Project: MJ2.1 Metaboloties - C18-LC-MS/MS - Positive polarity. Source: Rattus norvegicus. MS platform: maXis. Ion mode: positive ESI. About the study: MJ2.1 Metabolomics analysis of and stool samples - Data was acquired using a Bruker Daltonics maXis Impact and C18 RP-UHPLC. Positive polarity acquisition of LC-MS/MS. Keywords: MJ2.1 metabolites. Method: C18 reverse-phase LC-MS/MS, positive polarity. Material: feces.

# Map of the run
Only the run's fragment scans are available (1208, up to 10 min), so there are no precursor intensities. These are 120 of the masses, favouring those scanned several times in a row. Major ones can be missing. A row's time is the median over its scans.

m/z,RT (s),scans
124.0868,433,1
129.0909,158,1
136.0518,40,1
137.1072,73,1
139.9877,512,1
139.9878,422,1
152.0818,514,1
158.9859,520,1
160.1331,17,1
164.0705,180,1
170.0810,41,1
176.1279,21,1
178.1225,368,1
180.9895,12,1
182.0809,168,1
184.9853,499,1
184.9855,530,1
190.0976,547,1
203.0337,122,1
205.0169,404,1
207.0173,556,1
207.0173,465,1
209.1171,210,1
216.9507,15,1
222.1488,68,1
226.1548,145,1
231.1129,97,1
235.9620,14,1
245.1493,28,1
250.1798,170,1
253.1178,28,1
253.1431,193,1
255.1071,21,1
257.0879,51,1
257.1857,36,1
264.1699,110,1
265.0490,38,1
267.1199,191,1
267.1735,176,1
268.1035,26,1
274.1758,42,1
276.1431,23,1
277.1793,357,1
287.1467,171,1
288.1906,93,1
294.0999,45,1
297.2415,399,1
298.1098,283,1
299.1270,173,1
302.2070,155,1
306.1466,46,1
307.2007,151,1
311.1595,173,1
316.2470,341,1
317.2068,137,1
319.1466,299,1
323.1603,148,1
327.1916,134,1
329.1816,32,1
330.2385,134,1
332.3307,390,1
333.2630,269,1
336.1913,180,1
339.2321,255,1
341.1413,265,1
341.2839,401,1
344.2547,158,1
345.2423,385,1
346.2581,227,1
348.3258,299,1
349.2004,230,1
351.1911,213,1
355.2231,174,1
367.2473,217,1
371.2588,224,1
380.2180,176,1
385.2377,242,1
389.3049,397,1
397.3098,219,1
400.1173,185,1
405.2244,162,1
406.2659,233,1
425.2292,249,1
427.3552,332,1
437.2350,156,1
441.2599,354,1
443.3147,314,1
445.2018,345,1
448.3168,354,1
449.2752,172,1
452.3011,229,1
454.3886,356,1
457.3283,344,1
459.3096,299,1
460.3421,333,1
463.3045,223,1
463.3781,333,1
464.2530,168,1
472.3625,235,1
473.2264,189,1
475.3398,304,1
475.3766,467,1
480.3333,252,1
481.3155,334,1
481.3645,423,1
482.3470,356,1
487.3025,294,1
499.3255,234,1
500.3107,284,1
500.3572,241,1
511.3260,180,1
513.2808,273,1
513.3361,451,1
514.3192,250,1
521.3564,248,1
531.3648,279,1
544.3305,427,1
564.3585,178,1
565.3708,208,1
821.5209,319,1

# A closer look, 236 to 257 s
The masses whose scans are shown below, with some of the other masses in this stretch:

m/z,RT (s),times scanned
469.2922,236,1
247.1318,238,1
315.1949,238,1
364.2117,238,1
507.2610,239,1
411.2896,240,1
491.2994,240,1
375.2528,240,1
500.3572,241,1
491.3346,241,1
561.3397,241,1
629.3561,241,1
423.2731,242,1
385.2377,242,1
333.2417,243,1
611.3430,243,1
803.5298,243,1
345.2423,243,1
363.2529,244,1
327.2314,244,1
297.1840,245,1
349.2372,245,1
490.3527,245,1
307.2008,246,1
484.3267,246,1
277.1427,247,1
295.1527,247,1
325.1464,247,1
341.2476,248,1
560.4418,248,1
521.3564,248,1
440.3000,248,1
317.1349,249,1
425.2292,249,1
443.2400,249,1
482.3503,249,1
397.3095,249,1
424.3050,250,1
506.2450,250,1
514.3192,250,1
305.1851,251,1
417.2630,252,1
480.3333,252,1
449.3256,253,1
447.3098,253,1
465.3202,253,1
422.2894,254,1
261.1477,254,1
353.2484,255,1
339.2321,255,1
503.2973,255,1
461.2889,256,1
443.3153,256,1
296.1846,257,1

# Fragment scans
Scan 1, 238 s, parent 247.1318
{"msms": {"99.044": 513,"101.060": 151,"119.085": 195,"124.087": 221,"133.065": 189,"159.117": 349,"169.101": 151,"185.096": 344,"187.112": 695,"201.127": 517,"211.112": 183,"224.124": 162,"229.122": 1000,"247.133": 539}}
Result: The ion is C15H19O3+. Confidence 1.00.
Assigned peaks: 99.044: C5H7O2+; 101.060: C5H9O2+; 119.085: C9H11+; 133.065: C9H9O+; 159.117: C12H15+ (loss of C3H4O3); 169.101: C13H13+ (loss of C2H6O3); 185.096: C13H13O+ (loss of C2H6O2); 187.112: C13H15O+ (loss of C2H4O2); 201.127: C14H17O+ (loss of CH2O2); 211.112: C15H15O+ (loss of 2 H2O); 229.122: C15H17O2+ (loss of H2O); 247.133: precursor

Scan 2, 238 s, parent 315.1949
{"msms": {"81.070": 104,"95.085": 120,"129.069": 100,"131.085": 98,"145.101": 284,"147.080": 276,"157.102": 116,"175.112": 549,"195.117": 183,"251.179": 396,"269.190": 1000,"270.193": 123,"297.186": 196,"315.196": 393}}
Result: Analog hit: 7-hydroxy-1,4a-dimethyl-9-oxo-7-propan-2-yl-2,3,4,4b,5,6,10,10a-octahydrophenanthrene-1-carboxylic acid | CC(C)C1(O)C=C2C(=O)CC3C(C)(C(=O)O)CCCC3(C)C2CC1 | [M+H-H2O]+ | delta -2.0157 | -H2. That gives C20H27O3+. The scaffold is a hypothesis.
Assigned peaks: 81.070: C6H9+; 95.085: C7H11+; 131.085: C10H11+; 145.101: C11H13+; 147.080: C10H11O+; 157.102: C12H13+; 175.112: C12H15O+; 195.117: C15H15+; 251.179: C19H23+ (loss of CH2O2 + H2O); 269.190: C19H25O+ (loss of CH2O2); 297.186: C20H25O2+ (loss of H2O); 315.196: precursor

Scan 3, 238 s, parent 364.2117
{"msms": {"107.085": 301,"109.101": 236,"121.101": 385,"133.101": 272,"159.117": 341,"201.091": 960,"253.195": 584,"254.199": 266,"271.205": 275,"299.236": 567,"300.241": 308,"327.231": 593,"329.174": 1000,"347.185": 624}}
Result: The ion is C20H30NO5+. Confidence 1.00.
Assigned peaks: 107.085: C8H11+; 109.101: C8H13+; 121.101: C9H13+; 133.101: C10H13+; 159.117: C12H15+; 201.091: C13H13O2+; 253.195: C19H25+; 271.205: C19H27O+ (loss of CH3NO4); 329.174: C20H25O4+ (loss of H2O + NH3); 347.185: C20H27O5+ (loss of NH3)

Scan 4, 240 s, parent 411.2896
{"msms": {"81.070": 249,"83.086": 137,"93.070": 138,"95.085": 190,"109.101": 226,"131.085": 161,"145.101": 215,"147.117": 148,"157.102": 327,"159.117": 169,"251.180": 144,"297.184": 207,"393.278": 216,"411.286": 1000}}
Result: Fragments with one fitting formula: 159.117 C12H15+, 157.102 C12H13+, 147.117 C11H15+, 145.101 C11H13+, 131.085 C10H11+, 109.101 C8H13+, 95.085 C7H11+, 93.070 C7H9+, 83.086 C6H11+, 81.070 C6H9+.

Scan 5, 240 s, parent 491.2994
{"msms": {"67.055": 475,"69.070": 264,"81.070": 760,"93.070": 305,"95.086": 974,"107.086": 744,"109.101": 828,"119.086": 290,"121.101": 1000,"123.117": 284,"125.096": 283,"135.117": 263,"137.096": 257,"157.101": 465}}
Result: Best ion formula, uncertain: C28H43O7+. Confidence 0.62.
Assigned peaks: 67.055: C5H7+; 69.070: C5H9+; 81.070: C6H9+; 93.070: C7H9+; 95.086: C7H11+; 107.086: C8H11+; 109.101: C8H13+; 119.086: C9H11+; 121.101: C9H13+; 123.117: C9H15+; 125.096: C8H13O+; 135.117: C10H15+; 137.096: C9H13O+; 157.101: C12H13+

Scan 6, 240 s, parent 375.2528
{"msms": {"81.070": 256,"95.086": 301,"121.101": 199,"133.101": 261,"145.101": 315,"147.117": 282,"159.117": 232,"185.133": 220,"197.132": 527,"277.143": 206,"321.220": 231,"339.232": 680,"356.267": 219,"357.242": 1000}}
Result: Tentative: Digitoxigenin (C23H34O4, [M+H]+), CC12CCC(O)CC1CCC1C2CCC2(C)C(C3=CC(=O)OC3)CCC12O, or a close isomer. (Lipids and lipid-like molecules / Steroids and steroid derivatives).
Assigned peaks: 81.070: C6H9+; 95.086: C7H11+; 121.101: C9H13+; 133.101: C10H13+; 145.101: C11H13+; 147.117: C11H15+; 159.117: C12H15+; 185.133: C14H17+; 197.132: C15H17+; 321.220: C23H29O+ (loss of 3 H2O); 339.232: C23H31O2+ (loss of 2 H2O); 357.242: C23H33O3+ (loss of H2O)

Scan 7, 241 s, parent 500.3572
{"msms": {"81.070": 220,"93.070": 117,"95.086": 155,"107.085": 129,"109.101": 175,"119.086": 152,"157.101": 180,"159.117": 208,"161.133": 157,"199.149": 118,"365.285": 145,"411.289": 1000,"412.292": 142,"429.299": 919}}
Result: Ion C27H50NO7+, likely [M+NH4]+ of C27H46O7; structure open. Confidence 0.94. Class: Steroids and steroid derivatives.
Assigned peaks: 81.070: C6H9+; 93.070: C7H9+; 95.086: C7H11+; 107.085: C8H11+; 109.101: C8H13+; 119.086: C9H11+; 157.101: C12H13+; 159.117: C12H15+; 161.133: C12H17+; 199.149: C15H19+; 365.285: C26H37O+; 411.289: C27H39O3+; 429.299: C27H41O4+

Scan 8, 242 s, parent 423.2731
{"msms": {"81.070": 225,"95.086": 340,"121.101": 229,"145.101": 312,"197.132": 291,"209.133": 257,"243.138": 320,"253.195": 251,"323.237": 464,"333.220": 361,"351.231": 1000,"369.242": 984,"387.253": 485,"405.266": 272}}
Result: The ion is C24H39O6+. Confidence 1.00. Class: Steroids and steroid derivatives.
Assigned peaks: 81.070: C6H9+; 95.086: C7H11+; 121.101: C9H13+; 145.101: C11H13+; 197.132: C15H17+; 209.133: C16H17+; 323.237: C23H31O+; 333.220: C24H29O+; 351.231: C24H31O2+; 369.242: C24H33O3+ (loss of 3 H2O); 387.253: C24H35O4+ (loss of 2 H2O)

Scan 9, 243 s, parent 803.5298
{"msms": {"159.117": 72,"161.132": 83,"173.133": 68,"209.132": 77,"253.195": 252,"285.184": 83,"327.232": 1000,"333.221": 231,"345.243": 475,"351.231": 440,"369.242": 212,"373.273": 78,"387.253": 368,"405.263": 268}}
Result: Fragments with one fitting formula: 173.133 C13H17+, 161.132 C12H17+, 159.117 C12H15+.

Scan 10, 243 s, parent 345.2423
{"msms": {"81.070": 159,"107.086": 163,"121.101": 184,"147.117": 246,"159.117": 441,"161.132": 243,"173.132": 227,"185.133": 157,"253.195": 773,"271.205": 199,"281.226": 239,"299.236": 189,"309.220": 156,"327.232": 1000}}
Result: Level 3: related to the [M+H-H2O]+ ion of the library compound, CC1(C(=O)O)CCCC2(C)C1CCC13CC(CCC21)C1(CO)OC31, with +C2H4 (+28.0313 Da). Ion formula C22H33O3+. The link is tentative.
Assigned peaks: 81.070: C6H9+; 107.086: C8H11+; 121.101: C9H13+; 147.117: C11H15+; 159.117: C12H15+; 161.132: C12H17+; 173.132: C13H17+; 185.133: C14H17+; 253.195: C19H25+ (loss of C3H8O3); 271.205: C19H27O+ (loss of C3H6O2); 281.226: C21H29+ (loss of CH2O2 + H2O); 299.236: C21H31O+ (loss of CH2O2); 309.220: C22H29O+ (loss of 2 H2O); 327.232: C22H31O2+ (loss of H2O)

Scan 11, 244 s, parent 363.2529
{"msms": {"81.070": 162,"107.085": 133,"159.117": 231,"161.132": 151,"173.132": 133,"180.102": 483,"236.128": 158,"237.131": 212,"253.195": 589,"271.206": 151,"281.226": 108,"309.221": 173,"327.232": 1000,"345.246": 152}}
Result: The ion is C22H35O4+. Confidence 1.00. Class: Steroids and steroid derivatives.
Assigned peaks: 81.070: C6H9+; 107.085: C8H11+; 159.117: C12H15+; 161.132: C12H17+; 173.132: C13H17+; 253.195: C19H25+; 271.206: C19H27O+ (loss of C3H8O3); 281.226: C21H29+; 309.221: C22H29O+ (loss of 3 H2O); 327.232: C22H31O2+ (loss of 2 H2O)
Chance of each structure for C22H34O4 [M+H]+: CC1C(=O)OC2CC3C4CCC5CC(O)C(O)CC5(C)C4CCC3(C)C21: 0.08; CC1C(=O)OC2CC3C4CC(O)C5CC(O)CCC5(C)C4CCC3(C)C21: 0.06; CC(C(=O)O)C1CCC2C3CCC4CC(O)CCC4(C)C3C(=O)CC12C: 0.04; CC1C(=O)OC2CC3C4CCC5CC(O)CCC5(C)C4CC(O)C3(C)C21: 0.04; not listed: 0.78

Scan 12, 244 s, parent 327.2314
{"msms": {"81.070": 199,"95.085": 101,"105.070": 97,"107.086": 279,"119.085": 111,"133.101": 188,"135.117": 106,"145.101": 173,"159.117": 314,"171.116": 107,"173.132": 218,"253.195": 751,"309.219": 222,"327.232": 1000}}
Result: The ion is C22H31O2+. Confidence 1.00.
Assigned peaks: 81.070: C6H9+; 95.085: C7H11+; 105.070: C8H9+; 107.086: C8H11+; 119.085: C9H11+; 133.101: C10H13+; 135.117: C10H15+; 145.101: C11H13+; 159.117: C12H15+; 171.116: C13H15+; 173.132: C13H17+; 253.195: C19H25+ (loss of C3H6O2); 327.232: precursor

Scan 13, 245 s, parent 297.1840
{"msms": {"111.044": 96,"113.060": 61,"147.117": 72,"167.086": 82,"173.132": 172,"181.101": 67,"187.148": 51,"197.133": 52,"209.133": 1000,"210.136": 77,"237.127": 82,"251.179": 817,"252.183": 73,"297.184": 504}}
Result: Ion C20H25O2+, likely [M+H]+ of C20H24O2; structure open. Confidence 0.95.
Assigned peaks: 111.044: C6H7O2+; 113.060: C6H9O2+; 147.117: C11H15+; 167.086: C13H11+; 173.132: C13H17+; 181.101: C14H13+; 187.148: C14H19+; 197.133: C15H17+; 209.133: C16H17+ (loss of C4H8O2); 237.127: C17H17O+ (loss of C3H8O); 251.179: C19H23+ (loss of CH2O2); 297.184: precursor
Chance of each structure for C20H24O2 [M+H]+: CC(C)c1ccc2c(c1)CCC1C3=C(CCC21C)C(=O)OC3: 0.44; not listed: 0.56

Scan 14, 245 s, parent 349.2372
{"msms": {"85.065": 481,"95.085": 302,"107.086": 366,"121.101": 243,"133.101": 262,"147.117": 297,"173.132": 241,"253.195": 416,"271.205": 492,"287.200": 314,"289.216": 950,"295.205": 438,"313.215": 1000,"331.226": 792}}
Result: Ion C21H33O4+, likely [M+H]+ of C21H32O4; structure open. Confidence 0.94. Class: Steroids and steroid derivatives.
Assigned peaks: 85.065: C5H9O+; 95.085: C7H11+; 107.086: C8H11+; 121.101: C9H13+; 133.101: C10H13+; 147.117: C11H15+; 173.132: C13H17+; 253.195: C19H25+; 271.205: C19H27O+ (loss of C2H6O3); 287.200: C19H27O2+ (loss of C2H6O2); 289.216: C19H29O2+ (loss of C2H4O2); 295.205: C21H27O+ (loss of 3 H2O); 313.215: C21H29O2+ (loss of 2 H2O); 331.226: C21H31O3+ (loss of H2O)
Chance of each structure for C21H32O4 [M+H]+: CC(=O)C1(O)CCC2C3CCC4CC(O)CCC4(C)C3C(=O)CC21C: 0.35; CC(=O)C1CCC2C3CCC4CC(O)C(O)CC4(C)C3C(=O)CC12C: 0.09; Alfadolone, CC12CC(=O)C3C(CCC4CC(O)CCC43C)C1CCC2C(=O)CO: 0.08; CC(=O)C1CCC2C3CCC4CC(=O)C(O)(O)CC4(C)C3CCC12C: 0.04; CC(=O)C1CCC2C3CCC4CC5(O)CCC4(C)C3(O5)C(O)CC12C: 0.03; not listed: 0.41

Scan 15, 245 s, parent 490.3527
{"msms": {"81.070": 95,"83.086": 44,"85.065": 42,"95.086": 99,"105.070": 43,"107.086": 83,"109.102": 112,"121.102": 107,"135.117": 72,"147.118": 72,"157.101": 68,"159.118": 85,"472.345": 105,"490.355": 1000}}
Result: The ion is C29H48NO5+. Confidence 0.99.
Assigned peaks: 81.070: C6H9+; 83.086: C6H11+; 85.065: C5H9O+; 95.086: C7H11+; 105.070: C8H9+; 107.086: C8H11+; 109.102: C8H13+; 121.102: C9H13+; 135.117: C10H15+; 147.118: C11H15+; 157.101: C12H13+; 159.118: C12H15+; 490.355: precursor

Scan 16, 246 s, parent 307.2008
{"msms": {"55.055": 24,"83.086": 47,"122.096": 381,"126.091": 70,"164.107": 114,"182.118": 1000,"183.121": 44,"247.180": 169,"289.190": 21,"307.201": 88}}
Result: Best ion formula, uncertain: C17H27N2O3+. Confidence 0.51.
Assigned peaks: 83.086: C6H11+; 122.096: C8H12N+; 126.091: C7H12NO+; 164.107: C10H14NO+; 182.118: C10H16NO2+; 247.180: C15H23N2O+ (loss of C2H4O2); 307.201: precursor

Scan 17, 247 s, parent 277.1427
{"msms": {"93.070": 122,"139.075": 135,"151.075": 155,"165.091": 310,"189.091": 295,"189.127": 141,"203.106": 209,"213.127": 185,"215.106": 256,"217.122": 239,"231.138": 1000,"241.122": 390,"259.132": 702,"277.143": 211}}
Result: The ion is C16H21O4+. Confidence 1.00.
Assigned peaks: 93.070: C7H9+; 139.075: C8H11O2+; 151.075: C9H11O2+; 165.091: C10H13O2+; 189.091: C12H13O2+ (loss of C4H8O2); 189.127: C13H17O+ (loss of C3H4O3); 203.106: C13H15O2+ (loss of C3H6O2); 213.127: C15H17O+ (loss of CH2O2 + H2O); 215.106: C14H15O2+ (loss of C2H6O2); 217.122: C14H17O2+ (loss of C2H4O2); 231.138: C15H19O2+ (loss of CH2O2); 241.122: C16H17O2+ (loss of 2 H2O); 259.132: C16H19O3+ (loss of H2O); 277.143: precursor

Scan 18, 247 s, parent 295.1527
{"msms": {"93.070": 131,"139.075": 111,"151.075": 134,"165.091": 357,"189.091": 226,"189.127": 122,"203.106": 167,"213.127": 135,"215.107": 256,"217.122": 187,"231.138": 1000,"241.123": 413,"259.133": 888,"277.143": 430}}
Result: Ion C16H23O5+, likely [M+H]+ of C16H22O5; structure open. Confidence 0.77.
Assigned peaks: 93.070: C7H9+; 139.075: C8H11O2+; 151.075: C9H11O2+; 165.091: C10H13O2+; 189.091: C12H13O2+; 189.127: C13H17O+; 203.106: C13H15O2+ (loss of C3H8O3); 213.127: C15H17O+; 215.107: C14H15O2+; 217.122: C14H17O2+ (loss of C2H6O3); 231.138: C15H19O2+ (loss of CH2O2 + H2O); 241.123: C16H17O2+ (loss of 3 H2O); 259.133: C16H19O3+ (loss of 2 H2O); 277.143: C16H21O4+ (loss of H2O)
Chance of each structure for C16H22O5 [M+H]+: Tocopheronic acid, CC1=C(C)C(=O)C(CCC(C)(O)CCC(=O)O)=C(C)C1=O: 0.48; not listed: 0.52

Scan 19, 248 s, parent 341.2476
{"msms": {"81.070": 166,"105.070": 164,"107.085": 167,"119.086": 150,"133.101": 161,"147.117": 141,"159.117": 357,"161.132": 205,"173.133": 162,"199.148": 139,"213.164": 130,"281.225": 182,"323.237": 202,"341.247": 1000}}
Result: The ion is C23H33O2+. Confidence 1.00. Class: Steroids and steroid derivatives.
Assigned peaks: 81.070: C6H9+; 105.070: C8H9+; 107.085: C8H11+; 119.086: C9H11+; 133.101: C10H13+; 147.117: C11H15+; 159.117: C12H15+; 161.132: C12H17+; 173.133: C13H17+; 199.148: C15H19+; 213.164: C16H21+; 323.237: C23H31O+ (loss of H2O); 341.247: precursor

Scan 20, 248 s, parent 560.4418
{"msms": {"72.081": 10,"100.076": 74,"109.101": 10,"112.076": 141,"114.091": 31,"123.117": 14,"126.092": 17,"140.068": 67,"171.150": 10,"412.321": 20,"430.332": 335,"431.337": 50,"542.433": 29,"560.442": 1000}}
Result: Ion C33H58N3O4+, likely [M+H]+ of C33H57N3O4; structure open. Confidence 0.74.
Assigned peaks: 100.076: C5H10NO+; 112.076: C6H10NO+; 114.091: C6H12NO+; 123.117: C9H15+; 126.092: C7H12NO+; 412.321: C27H42NO2+; 430.332: C27H44NO3+; 542.433: C33H56N3O3+ (loss of H2O); 560.442: precursor
Chance of each structure for C33H57N3O4 [M+H]+: CC(=O)NCCCCNCCCNC(=O)CC=C(C)C1CCC2C3C(O)CC4CC(O)CCC4(C)C3CCC12C (in silico): 0.17; not listed: 0.83

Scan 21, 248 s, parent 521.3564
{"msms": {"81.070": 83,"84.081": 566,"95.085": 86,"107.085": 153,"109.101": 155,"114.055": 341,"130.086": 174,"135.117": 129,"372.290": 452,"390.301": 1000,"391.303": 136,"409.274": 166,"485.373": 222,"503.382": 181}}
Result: Best ion formula, uncertain: C29H49N2O6+. This scan alone may not settle the call. Confidence 0.78.
Assigned peaks: 81.070: C6H9+; 84.081: C5H10N+; 95.085: C7H11+; 107.085: C8H11+; 109.101: C8H13+; 114.055: C5H8NO2+; 130.086: C6H12NO2+; 135.117: C10H15+; 372.290: C24H38NO2+; 390.301: C24H40NO3+; 409.274: C27H37O3+

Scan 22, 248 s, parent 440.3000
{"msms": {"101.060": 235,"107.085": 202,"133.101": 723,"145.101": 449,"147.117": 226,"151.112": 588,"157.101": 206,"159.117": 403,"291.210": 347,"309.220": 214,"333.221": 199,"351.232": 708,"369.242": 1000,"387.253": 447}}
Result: Ion C24H42NO6+, likely [M+NH4]+ of C24H38O6; structure open. Confidence 0.98.
Assigned peaks: 101.060: C5H9O2+; 107.085: C8H11+; 133.101: C10H13+; 145.101: C11H13+; 147.117: C11H15+; 151.112: C10H15O+; 157.101: C12H13+; 159.117: C12H15+; 291.210: C22H27+; 351.232: C24H31O2+; 369.242: C24H33O3+; 387.253: C24H35O4+ (loss of 2 H2O + NH3)

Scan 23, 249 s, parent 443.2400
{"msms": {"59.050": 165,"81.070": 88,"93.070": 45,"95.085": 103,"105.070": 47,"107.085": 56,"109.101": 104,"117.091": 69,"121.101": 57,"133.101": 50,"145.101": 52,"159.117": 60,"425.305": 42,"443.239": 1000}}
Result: Ion C24H36NaO6+, likely [M+Na]+ of C24H36O6; structure open. Confidence 0.95.
Assigned peaks: 59.050: C3H7O+; 81.070: C6H9+; 93.070: C7H9+; 95.085: C7H11+; 105.070: C8H9+; 107.085: C8H11+; 109.101: C8H13+; 117.091: C6H13O2+; 121.101: C9H13+; 133.101: C10H13+; 145.101: C11H13+; 159.117: C12H15+; 443.239: precursor

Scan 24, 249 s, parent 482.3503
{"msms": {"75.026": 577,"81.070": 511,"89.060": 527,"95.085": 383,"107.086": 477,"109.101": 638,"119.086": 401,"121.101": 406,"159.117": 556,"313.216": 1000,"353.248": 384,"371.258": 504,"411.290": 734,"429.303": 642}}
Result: Fragments with one fitting formula: 159.117 C12H15+, 121.101 C9H13+, 119.086 C9H11+, 109.101 C8H13+, 107.086 C8H11+, 95.085 C7H11+, 89.060 C4H9O2+, 81.070 C6H9+. Possible markers: 89.060 (polyethylene glycol unit).

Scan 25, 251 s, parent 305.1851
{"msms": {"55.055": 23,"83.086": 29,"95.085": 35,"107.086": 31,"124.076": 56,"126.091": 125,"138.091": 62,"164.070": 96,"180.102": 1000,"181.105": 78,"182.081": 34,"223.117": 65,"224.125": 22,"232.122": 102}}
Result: The ion is C17H25N2O3+. May be an in-source fragment. Confidence 0.90.
Assigned peaks: 124.076: C7H10NO+; 126.091: C7H12NO+; 138.091: C8H12NO+; 164.070: C9H10NO2+; 180.102: C10H14NO2+

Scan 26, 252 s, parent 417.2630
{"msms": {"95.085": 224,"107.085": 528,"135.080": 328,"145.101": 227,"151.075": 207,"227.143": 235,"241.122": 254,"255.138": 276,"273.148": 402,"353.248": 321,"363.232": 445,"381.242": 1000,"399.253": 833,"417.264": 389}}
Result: The ion is C25H37O5+. Confidence 1.00. Class: Prenol lipids.
Assigned peaks: 95.085: C7H11+; 107.085: C8H11+; 135.080: C9H11O+; 145.101: C11H13+; 151.075: C9H11O2+; 227.143: C16H19O+; 241.122: C16H17O2+; 255.138: C17H19O2+; 273.148: C17H21O3+; 353.248: C24H33O2+ (loss of CH2O2 + H2O); 363.232: C25H31O2+ (loss of 3 H2O); 381.242: C25H33O3+ (loss of 2 H2O); 399.253: C25H35O4+ (loss of H2O); 417.264: precursor

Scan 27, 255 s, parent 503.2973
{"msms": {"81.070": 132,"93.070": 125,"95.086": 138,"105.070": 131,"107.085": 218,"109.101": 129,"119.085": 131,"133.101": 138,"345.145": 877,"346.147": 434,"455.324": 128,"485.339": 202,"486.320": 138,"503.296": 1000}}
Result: Best ion formula, uncertain: C27H44NaO7+. This scan alone may not settle the call.

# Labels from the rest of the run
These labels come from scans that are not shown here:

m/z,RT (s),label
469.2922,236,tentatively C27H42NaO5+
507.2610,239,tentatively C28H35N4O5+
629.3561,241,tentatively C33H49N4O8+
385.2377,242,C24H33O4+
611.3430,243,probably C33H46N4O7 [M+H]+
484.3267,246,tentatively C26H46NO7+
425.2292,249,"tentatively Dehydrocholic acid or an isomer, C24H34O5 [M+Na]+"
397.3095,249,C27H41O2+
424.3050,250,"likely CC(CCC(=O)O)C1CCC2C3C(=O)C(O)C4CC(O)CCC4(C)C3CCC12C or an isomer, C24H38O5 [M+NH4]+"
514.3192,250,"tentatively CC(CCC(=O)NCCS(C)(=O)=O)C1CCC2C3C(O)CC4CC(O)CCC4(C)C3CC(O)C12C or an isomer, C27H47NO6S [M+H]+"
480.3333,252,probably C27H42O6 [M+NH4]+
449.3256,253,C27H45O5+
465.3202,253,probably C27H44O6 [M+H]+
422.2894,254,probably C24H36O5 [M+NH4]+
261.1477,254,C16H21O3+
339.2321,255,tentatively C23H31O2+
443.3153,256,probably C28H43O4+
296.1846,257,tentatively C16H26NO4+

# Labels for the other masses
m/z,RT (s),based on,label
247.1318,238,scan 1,C15H19O3+
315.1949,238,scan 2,C20H27O3+
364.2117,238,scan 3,C20H30NO5+
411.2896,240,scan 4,unassigned
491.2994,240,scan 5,tentatively C28H43O7+
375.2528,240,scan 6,"tentatively Digitoxigenin or an isomer, C23H34O4 [M+H]+"
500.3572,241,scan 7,probably C27H46O7 [M+NH4]+
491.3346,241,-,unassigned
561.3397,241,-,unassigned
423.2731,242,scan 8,C24H39O6+
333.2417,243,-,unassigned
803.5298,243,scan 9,unassigned
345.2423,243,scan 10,C22H33O3+
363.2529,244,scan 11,C22H35O4+
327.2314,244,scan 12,C22H31O2+
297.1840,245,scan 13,probably C20H24O2 [M+H]+
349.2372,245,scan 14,probably C21H32O4 [M+H]+
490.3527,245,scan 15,C29H48NO5+
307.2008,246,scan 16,tentatively C17H27N2O3+
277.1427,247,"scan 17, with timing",probably [M+H-H2O]+ of the molecule that gives 295.1527 (C16H22O5)
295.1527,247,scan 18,probably C16H22O5 [M+H]+
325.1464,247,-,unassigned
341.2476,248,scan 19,C23H33O2+
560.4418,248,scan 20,probably C33H57N3O4 [M+H]+
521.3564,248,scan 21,tentatively C29H49N2O6+
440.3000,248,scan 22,probably C24H38O6 [M+NH4]+
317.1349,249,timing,probably [M+Na]+ of the molecule that gives 295.1527 (C16H22O5)
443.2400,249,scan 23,probably C24H36O6 [M+Na]+
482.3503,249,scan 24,unassigned
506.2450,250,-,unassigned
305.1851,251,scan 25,probably C17H25N2O3+
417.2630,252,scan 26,C25H37O5+
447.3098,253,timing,probably [M+H-H2O]+ of the molecule that gives 465.3202 (C27H44O6)
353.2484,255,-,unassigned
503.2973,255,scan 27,tentatively C27H44NaO7+
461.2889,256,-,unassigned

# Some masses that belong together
- At 247 s, 3 masses probably come from one molecule, C16H22O5: 295.1527 [M+H]+, 317.1349 [M+Na]+ and 277.1427 [M+H-H2O]+.
- At 253 s, 2 masses probably come from one molecule, C27H44O6: 465.3202 [M+H]+ and 447.3098 [M+H-H2O]+.